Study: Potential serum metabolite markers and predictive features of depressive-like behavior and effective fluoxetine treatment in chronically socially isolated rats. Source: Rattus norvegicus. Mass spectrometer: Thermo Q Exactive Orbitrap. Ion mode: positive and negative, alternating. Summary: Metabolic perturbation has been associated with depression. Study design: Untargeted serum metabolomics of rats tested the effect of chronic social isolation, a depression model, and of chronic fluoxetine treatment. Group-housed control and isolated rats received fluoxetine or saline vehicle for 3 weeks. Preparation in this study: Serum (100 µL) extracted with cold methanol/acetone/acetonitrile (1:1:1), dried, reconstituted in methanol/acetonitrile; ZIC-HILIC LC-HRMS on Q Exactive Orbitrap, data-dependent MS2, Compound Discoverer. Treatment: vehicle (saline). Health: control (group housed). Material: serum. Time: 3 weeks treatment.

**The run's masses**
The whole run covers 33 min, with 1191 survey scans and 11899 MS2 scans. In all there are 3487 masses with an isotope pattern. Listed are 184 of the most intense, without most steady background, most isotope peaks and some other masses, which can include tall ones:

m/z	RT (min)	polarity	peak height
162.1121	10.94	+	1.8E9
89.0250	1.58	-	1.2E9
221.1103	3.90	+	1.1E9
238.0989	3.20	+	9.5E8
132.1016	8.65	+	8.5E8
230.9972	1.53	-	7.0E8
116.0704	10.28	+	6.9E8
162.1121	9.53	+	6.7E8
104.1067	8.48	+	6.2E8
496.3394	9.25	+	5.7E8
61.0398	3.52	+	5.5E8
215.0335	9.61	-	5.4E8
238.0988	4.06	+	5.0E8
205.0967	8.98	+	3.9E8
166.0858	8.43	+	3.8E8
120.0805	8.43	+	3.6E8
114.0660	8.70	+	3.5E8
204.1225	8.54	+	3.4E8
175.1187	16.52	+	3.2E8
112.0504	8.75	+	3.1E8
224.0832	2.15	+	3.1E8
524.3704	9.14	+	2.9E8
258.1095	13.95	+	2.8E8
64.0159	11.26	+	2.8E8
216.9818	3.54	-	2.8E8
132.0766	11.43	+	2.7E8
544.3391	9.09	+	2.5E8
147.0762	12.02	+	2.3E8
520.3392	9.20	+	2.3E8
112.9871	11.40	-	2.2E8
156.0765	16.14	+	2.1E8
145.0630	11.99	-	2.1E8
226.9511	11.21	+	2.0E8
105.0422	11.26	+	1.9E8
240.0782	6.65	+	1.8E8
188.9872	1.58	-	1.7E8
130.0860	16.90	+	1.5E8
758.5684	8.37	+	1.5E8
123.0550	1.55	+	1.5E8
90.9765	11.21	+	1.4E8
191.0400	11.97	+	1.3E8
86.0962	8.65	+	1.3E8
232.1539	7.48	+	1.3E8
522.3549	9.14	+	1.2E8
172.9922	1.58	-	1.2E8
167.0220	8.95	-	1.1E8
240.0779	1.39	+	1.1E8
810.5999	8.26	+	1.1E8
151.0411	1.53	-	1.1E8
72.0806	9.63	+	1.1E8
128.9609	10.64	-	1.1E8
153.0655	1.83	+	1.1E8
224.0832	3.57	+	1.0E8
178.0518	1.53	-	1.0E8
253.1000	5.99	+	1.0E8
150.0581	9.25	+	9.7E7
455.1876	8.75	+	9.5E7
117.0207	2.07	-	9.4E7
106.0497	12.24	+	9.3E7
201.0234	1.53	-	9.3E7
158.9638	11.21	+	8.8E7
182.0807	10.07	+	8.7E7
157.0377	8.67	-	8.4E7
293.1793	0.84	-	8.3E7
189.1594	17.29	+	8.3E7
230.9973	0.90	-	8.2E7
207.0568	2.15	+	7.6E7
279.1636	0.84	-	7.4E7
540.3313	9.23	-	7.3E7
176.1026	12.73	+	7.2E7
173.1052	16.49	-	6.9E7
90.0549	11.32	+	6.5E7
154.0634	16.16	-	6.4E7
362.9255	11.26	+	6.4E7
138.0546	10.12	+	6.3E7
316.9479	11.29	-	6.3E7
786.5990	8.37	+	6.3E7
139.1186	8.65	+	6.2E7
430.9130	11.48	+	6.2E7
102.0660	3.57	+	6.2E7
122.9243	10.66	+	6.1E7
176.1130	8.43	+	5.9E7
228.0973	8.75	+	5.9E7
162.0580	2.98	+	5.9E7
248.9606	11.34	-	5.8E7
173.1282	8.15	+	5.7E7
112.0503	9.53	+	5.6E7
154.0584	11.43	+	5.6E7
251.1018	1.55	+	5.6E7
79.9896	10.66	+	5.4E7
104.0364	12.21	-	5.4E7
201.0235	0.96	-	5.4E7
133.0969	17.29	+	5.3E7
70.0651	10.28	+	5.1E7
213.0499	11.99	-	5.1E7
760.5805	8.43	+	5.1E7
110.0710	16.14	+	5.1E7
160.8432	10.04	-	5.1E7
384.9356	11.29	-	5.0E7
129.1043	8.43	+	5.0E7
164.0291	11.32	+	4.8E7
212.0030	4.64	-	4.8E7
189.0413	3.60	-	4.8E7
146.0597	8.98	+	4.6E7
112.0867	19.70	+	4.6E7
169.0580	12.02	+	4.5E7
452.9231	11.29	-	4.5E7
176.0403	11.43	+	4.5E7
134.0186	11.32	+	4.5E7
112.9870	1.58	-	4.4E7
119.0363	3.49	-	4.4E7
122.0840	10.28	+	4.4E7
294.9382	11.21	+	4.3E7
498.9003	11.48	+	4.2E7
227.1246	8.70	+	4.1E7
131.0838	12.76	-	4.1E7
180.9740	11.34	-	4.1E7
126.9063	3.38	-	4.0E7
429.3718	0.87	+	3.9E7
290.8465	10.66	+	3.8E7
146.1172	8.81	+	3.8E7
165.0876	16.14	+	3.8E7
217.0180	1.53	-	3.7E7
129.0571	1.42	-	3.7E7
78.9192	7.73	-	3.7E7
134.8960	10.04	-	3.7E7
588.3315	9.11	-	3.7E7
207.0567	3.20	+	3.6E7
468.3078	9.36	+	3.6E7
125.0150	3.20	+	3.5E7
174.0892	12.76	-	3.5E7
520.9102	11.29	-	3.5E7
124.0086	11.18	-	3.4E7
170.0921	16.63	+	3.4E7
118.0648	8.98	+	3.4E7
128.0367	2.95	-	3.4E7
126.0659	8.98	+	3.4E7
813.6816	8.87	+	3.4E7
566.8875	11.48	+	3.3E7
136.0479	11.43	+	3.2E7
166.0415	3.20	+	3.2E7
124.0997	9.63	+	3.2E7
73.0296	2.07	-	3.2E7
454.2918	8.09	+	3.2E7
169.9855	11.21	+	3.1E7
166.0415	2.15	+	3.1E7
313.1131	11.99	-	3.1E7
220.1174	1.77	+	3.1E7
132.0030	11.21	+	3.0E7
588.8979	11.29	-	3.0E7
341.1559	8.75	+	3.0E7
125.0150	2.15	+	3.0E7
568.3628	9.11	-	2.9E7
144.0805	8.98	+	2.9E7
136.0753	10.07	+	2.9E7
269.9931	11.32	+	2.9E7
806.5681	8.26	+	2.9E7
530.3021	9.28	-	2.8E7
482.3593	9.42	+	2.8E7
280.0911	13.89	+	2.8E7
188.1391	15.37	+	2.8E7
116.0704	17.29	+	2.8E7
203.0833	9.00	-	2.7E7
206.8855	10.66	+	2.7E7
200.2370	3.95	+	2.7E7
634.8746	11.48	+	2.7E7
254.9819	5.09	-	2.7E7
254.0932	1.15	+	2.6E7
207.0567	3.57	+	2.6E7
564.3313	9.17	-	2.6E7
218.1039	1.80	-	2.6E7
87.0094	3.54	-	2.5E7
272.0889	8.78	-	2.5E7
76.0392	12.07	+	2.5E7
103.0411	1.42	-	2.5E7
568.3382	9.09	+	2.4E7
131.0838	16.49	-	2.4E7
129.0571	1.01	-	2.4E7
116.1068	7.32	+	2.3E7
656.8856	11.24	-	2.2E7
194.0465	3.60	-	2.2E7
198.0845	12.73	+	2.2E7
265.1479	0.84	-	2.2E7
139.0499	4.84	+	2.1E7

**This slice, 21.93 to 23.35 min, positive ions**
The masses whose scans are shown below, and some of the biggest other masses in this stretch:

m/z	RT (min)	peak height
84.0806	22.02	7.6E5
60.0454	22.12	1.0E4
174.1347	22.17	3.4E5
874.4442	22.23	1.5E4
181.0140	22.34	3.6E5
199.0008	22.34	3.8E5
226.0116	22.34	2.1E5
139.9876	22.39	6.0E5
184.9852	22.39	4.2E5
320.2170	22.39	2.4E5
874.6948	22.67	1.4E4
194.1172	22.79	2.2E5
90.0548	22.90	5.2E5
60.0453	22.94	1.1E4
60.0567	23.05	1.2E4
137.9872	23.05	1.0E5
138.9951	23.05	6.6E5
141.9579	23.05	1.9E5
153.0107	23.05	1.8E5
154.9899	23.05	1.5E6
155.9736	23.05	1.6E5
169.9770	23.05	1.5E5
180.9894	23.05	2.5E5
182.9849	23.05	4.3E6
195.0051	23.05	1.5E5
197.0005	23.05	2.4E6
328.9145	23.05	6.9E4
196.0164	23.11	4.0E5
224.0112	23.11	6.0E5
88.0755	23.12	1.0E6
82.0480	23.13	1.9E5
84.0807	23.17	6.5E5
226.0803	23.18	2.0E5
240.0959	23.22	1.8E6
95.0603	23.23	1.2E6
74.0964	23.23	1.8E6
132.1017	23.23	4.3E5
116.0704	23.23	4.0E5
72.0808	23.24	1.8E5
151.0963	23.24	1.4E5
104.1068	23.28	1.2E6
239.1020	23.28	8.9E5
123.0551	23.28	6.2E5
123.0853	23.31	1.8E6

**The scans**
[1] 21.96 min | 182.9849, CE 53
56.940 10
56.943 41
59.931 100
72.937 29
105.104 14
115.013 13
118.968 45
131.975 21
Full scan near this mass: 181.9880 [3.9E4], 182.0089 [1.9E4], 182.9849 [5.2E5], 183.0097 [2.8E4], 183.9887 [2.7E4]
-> Likely inorganic or metal-containing ion. (p = 0.80)

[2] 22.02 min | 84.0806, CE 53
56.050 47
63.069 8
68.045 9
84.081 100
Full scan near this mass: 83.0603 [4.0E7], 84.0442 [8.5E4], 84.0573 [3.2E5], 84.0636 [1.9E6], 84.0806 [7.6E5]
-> Ion C5H10N+, likely [M+H]+ of C5H9N; structure open. (p = 0.77) The spectrum may be mixed.
Ranked candidates for C5H9N [M+H]+:
Pentanenitrile, CCCCC#N: 0.20
1,2,3,6-Tetrahydropyridine, C1=CCNCC1: 0.09
2-Methylbutyronitrile, CCC(C)C#N: 0.03
other: 0.68
Peaks:
56.050 C3H6N+ (C2H4 lost)
84.081 C5H10N+ precursor

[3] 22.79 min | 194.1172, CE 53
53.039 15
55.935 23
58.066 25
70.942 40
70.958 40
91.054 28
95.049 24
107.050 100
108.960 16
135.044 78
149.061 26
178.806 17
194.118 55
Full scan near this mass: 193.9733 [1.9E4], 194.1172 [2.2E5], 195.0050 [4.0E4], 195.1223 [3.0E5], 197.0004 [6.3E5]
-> Mass differences fit C2H7N to 149.061, C3H9N to 135.044.

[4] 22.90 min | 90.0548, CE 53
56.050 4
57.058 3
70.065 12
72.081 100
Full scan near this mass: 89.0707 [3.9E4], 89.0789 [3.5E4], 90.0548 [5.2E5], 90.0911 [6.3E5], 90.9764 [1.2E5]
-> Composition C3H8NO2+; not identified further. Some main peaks are unassigned, so the spectrum may be mixed. The spectrum may be mixed.

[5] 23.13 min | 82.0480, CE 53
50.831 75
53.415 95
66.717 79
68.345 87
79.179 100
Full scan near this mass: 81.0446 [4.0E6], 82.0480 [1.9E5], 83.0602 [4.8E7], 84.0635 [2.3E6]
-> Composition C4H5N2+; not identified further. What was isolated is the M+1 isotope of that ion.

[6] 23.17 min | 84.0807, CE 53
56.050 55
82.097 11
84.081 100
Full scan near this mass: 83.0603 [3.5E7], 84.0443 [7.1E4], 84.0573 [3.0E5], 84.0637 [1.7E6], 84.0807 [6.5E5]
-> Composition C5H10N+; not identified further. A better scan would help confirm this. (p = 0.98) The spectrum may be mixed.
Peaks:
56.050 C3H6N+ (C2H4 lost)
84.081 C5H10N+ precursor

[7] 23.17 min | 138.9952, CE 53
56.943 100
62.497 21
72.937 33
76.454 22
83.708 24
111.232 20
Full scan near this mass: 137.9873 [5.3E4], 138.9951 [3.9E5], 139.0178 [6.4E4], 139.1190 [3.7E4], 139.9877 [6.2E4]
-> Probably not a sample metabolite as such: iron adduct ion, FeC4H7N2+. A better scan would help confirm this. (p = 0.87)

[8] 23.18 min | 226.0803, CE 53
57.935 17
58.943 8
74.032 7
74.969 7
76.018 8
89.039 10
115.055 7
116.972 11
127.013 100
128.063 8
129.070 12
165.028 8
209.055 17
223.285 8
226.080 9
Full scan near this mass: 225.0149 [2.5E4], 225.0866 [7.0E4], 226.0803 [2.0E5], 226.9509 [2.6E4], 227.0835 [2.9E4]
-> Composition C12H15ClNO+; not identified further. What was isolated is the M+2 isotope of that ion.

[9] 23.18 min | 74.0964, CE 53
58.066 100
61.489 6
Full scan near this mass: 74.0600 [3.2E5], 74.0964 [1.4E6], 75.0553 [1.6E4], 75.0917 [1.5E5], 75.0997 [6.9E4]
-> Composition C4H12N+; not identified further. A better scan would help confirm this. (p = 0.98).
Ranked candidates for C4H11N [M+H]+:
Sec-Butylamine, CCC(C)N: 0.13
Diethylamine, CCNCC: 0.09
N-Isopropylmethylamine, CNC(C)C: 0.07
N-Butylamine, CCCCN: 0.07
N-methylpropylamine, CCCNC: 0.06
other: 0.58
Peaks:
58.066 C3H8N+ (CH4 lost)

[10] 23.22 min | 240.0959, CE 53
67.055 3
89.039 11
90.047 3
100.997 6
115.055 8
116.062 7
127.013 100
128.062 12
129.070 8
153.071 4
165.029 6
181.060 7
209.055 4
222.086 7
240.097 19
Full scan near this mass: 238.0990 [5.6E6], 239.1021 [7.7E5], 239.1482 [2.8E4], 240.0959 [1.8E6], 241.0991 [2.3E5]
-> Composition C13H17ClNO+; not identified further. What was isolated is the M+2 isotope of that ion.

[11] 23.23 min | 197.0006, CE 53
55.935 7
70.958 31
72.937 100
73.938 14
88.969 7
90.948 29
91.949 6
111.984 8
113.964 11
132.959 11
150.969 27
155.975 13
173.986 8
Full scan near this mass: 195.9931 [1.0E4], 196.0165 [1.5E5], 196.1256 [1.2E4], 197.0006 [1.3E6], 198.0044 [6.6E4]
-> Likely inorganic or metal-containing ion. (p = 0.80)

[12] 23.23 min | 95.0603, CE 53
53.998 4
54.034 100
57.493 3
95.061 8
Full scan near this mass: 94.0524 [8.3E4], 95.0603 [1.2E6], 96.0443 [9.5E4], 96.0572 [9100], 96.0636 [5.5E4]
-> Composition C5H7N2+; not identified further. (p = 1.00).
Peaks:
54.034 C3H4N+ (C2H3N lost)
95.061 C5H7N2+ precursor

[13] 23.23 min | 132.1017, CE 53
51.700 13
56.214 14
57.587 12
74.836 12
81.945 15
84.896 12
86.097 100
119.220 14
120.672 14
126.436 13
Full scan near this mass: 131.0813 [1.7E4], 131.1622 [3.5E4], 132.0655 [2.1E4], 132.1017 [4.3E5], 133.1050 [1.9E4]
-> Ion C6H14NO2+, likely [M+H]+ of C6H13NO2; structure open. Some main peaks are unassigned, so the spectrum may be mixed.

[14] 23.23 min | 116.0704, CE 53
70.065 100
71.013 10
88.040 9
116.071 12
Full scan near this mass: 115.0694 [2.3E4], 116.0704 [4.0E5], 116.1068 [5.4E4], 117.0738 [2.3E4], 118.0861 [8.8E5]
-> [M+H]+ of C5H9NO2; best candidate, uncertain: Proline, O=C(O)C1CCCN1. (p = 0.59). Likely class: Carboxylic acids and derivatives.
Ranked candidates for C5H9NO2 [M+H]+:
Proline, O=C(O)C1CCCN1: 0.59
other: 0.41
Peaks:
70.065 C4H8N+ (CH2O2 lost)
71.013 C3H3O2+ (C2H7N lost)
88.040 C3H6NO2+ (C2H4 lost)
116.071 C5H10NO2+ precursor

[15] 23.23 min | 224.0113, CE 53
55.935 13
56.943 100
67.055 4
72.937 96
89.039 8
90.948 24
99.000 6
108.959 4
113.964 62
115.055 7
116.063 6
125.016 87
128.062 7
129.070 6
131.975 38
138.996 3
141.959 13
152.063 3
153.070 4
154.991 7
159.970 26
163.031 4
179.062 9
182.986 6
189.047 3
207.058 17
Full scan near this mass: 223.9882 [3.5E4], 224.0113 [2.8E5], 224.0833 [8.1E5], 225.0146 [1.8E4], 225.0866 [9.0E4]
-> Probably not a sample metabolite as such: iron adduct ion, FeC7H10N3O2+. (p = 0.87) The spectrum may be mixed.

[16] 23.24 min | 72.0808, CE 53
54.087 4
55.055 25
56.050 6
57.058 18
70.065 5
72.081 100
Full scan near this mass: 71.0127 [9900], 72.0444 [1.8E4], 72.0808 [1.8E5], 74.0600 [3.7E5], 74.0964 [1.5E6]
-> Composition C4H10N+; not identified further. (p = 1.00).
Peaks:
55.055 C4H7+ (NH3 lost)
56.050 C3H6N+ (CH4 lost)
72.081 C4H10N+ precursor

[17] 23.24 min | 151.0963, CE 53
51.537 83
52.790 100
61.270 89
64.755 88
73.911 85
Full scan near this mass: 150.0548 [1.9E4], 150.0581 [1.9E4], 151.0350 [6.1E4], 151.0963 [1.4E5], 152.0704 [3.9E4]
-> Best ion formula, uncertain: C6H15O4+. A better scan would help confirm this. Some main peaks are unassigned, so the spectrum may be mixed.

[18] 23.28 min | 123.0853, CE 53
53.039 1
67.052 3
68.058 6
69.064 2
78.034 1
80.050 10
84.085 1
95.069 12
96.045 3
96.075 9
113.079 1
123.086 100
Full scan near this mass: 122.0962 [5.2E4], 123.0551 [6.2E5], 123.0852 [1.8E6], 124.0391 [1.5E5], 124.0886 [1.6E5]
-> Mass differences fit HCN to 96.075.

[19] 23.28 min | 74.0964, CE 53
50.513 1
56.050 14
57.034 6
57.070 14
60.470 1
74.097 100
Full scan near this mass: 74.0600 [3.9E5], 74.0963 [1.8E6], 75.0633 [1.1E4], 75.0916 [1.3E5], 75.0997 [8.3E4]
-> Composition C4H12N+; not identified further.

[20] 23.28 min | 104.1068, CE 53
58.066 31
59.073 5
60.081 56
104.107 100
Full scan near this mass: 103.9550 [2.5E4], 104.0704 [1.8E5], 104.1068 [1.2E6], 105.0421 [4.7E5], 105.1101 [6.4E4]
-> [M]+ of C5H14NO; best candidate, uncertain: Choline, C[N+](C)(C)CCO. (p = 0.67). Likely class: Organonitrogen compounds.
Ranked candidates for C5H14NO [M]+:
Choline, C[N+](C)(C)CCO: 0.67
other: 0.33
Peaks:
58.066 C3H8N+ (C2H6O lost)
60.081 C3H10N+ (C2H4O lost)
104.107 C5H14NO+ precursor

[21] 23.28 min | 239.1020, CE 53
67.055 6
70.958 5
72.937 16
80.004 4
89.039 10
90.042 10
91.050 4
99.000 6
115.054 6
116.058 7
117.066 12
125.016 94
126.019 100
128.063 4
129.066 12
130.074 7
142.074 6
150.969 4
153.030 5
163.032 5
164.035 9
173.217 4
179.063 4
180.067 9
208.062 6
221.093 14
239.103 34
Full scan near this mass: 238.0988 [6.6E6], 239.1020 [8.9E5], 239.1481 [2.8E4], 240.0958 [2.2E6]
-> Composition C13H17ClNO+; not identified further. What was isolated is the M+1 isotope of that ion.

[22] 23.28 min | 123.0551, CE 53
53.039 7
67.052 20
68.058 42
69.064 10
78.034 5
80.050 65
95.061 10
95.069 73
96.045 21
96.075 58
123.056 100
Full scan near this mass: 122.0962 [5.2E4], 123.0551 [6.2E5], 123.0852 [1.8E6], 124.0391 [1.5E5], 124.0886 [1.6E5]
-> Composition C6H7N2O+; not identified further. The spectrum may be mixed.

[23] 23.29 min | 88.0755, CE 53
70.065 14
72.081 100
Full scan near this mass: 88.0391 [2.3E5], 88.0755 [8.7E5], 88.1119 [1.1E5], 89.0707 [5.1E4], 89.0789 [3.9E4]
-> Ion C4H10NO+, likely [M+H]+ of C4H9NO; structure open.

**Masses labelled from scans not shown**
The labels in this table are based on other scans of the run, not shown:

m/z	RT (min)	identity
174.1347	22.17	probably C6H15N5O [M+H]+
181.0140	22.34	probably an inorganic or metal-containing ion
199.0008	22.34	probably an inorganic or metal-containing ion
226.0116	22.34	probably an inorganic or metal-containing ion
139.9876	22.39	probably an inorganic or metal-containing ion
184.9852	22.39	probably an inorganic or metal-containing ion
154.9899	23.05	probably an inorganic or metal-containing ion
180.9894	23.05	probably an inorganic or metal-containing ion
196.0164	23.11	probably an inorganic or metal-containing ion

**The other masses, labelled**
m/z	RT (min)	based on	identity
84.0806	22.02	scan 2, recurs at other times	probably C5H9N [M+H]+ (the spectrum may be mixed) (perhaps background, or a peak's tail)
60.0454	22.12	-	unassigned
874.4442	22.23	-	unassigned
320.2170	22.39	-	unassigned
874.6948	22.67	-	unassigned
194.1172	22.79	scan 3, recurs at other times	unassigned (perhaps background, or a peak's tail)
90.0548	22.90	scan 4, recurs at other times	probably C3H8NO2+ (the spectrum may be mixed) (perhaps background, or a peak's tail)
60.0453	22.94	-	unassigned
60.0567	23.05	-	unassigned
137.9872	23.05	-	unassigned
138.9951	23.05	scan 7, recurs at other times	probably an iron adduct ion (perhaps background, or a peak's tail)
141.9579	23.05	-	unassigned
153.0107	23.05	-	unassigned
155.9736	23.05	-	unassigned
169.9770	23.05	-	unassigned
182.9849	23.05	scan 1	probably an inorganic or metal-containing ion
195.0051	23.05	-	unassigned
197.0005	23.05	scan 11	probably an inorganic or metal-containing ion
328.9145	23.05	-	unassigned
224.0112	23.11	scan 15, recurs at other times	probably an iron adduct ion (perhaps background, or a peak's tail)
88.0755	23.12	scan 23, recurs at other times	probably C4H9NO [M+H]+ (perhaps background, or a peak's tail)
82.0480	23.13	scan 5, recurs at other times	perhaps an isotope peak of C4H5N2+ (perhaps background, or a peak's tail)
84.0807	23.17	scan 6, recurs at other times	probably C5H10N+ (the spectrum may be mixed) (perhaps background, or a peak's tail)
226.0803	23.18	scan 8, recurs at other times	perhaps an isotope peak of C12H15ClNO+ (perhaps background, or a peak's tail)
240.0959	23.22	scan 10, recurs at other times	perhaps an isotope peak of C13H17ClNO+ (perhaps background, or a peak's tail)
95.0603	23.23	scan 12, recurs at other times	C5H7N2+ (perhaps background, or a peak's tail)
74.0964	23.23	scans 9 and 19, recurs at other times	probably C4H12N+ (perhaps background, or a peak's tail)
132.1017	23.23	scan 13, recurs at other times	probably C6H13NO2 [M+H]+ (the spectrum may be mixed) (perhaps background, or a peak's tail)
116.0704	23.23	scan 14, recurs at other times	tentatively Proline, C5H9NO2 [M+H]+ (perhaps background, or a peak's tail)
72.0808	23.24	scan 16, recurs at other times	C4H10N+ (perhaps background, or a peak's tail)
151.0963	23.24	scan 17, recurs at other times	tentatively C6H15O4+ (the spectrum may be mixed) (perhaps background, or a peak's tail)
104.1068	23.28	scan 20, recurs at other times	tentatively Choline, C5H14NO [M]+ (perhaps background, or a peak's tail)
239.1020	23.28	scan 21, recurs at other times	perhaps an isotope peak of C13H17ClNO+ (perhaps background, or a peak's tail)
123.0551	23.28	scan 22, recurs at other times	probably C6H7N2O+ (the spectrum may be mixed) (perhaps background, or a peak's tail)
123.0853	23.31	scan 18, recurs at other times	unassigned (perhaps background, or a peak's tail)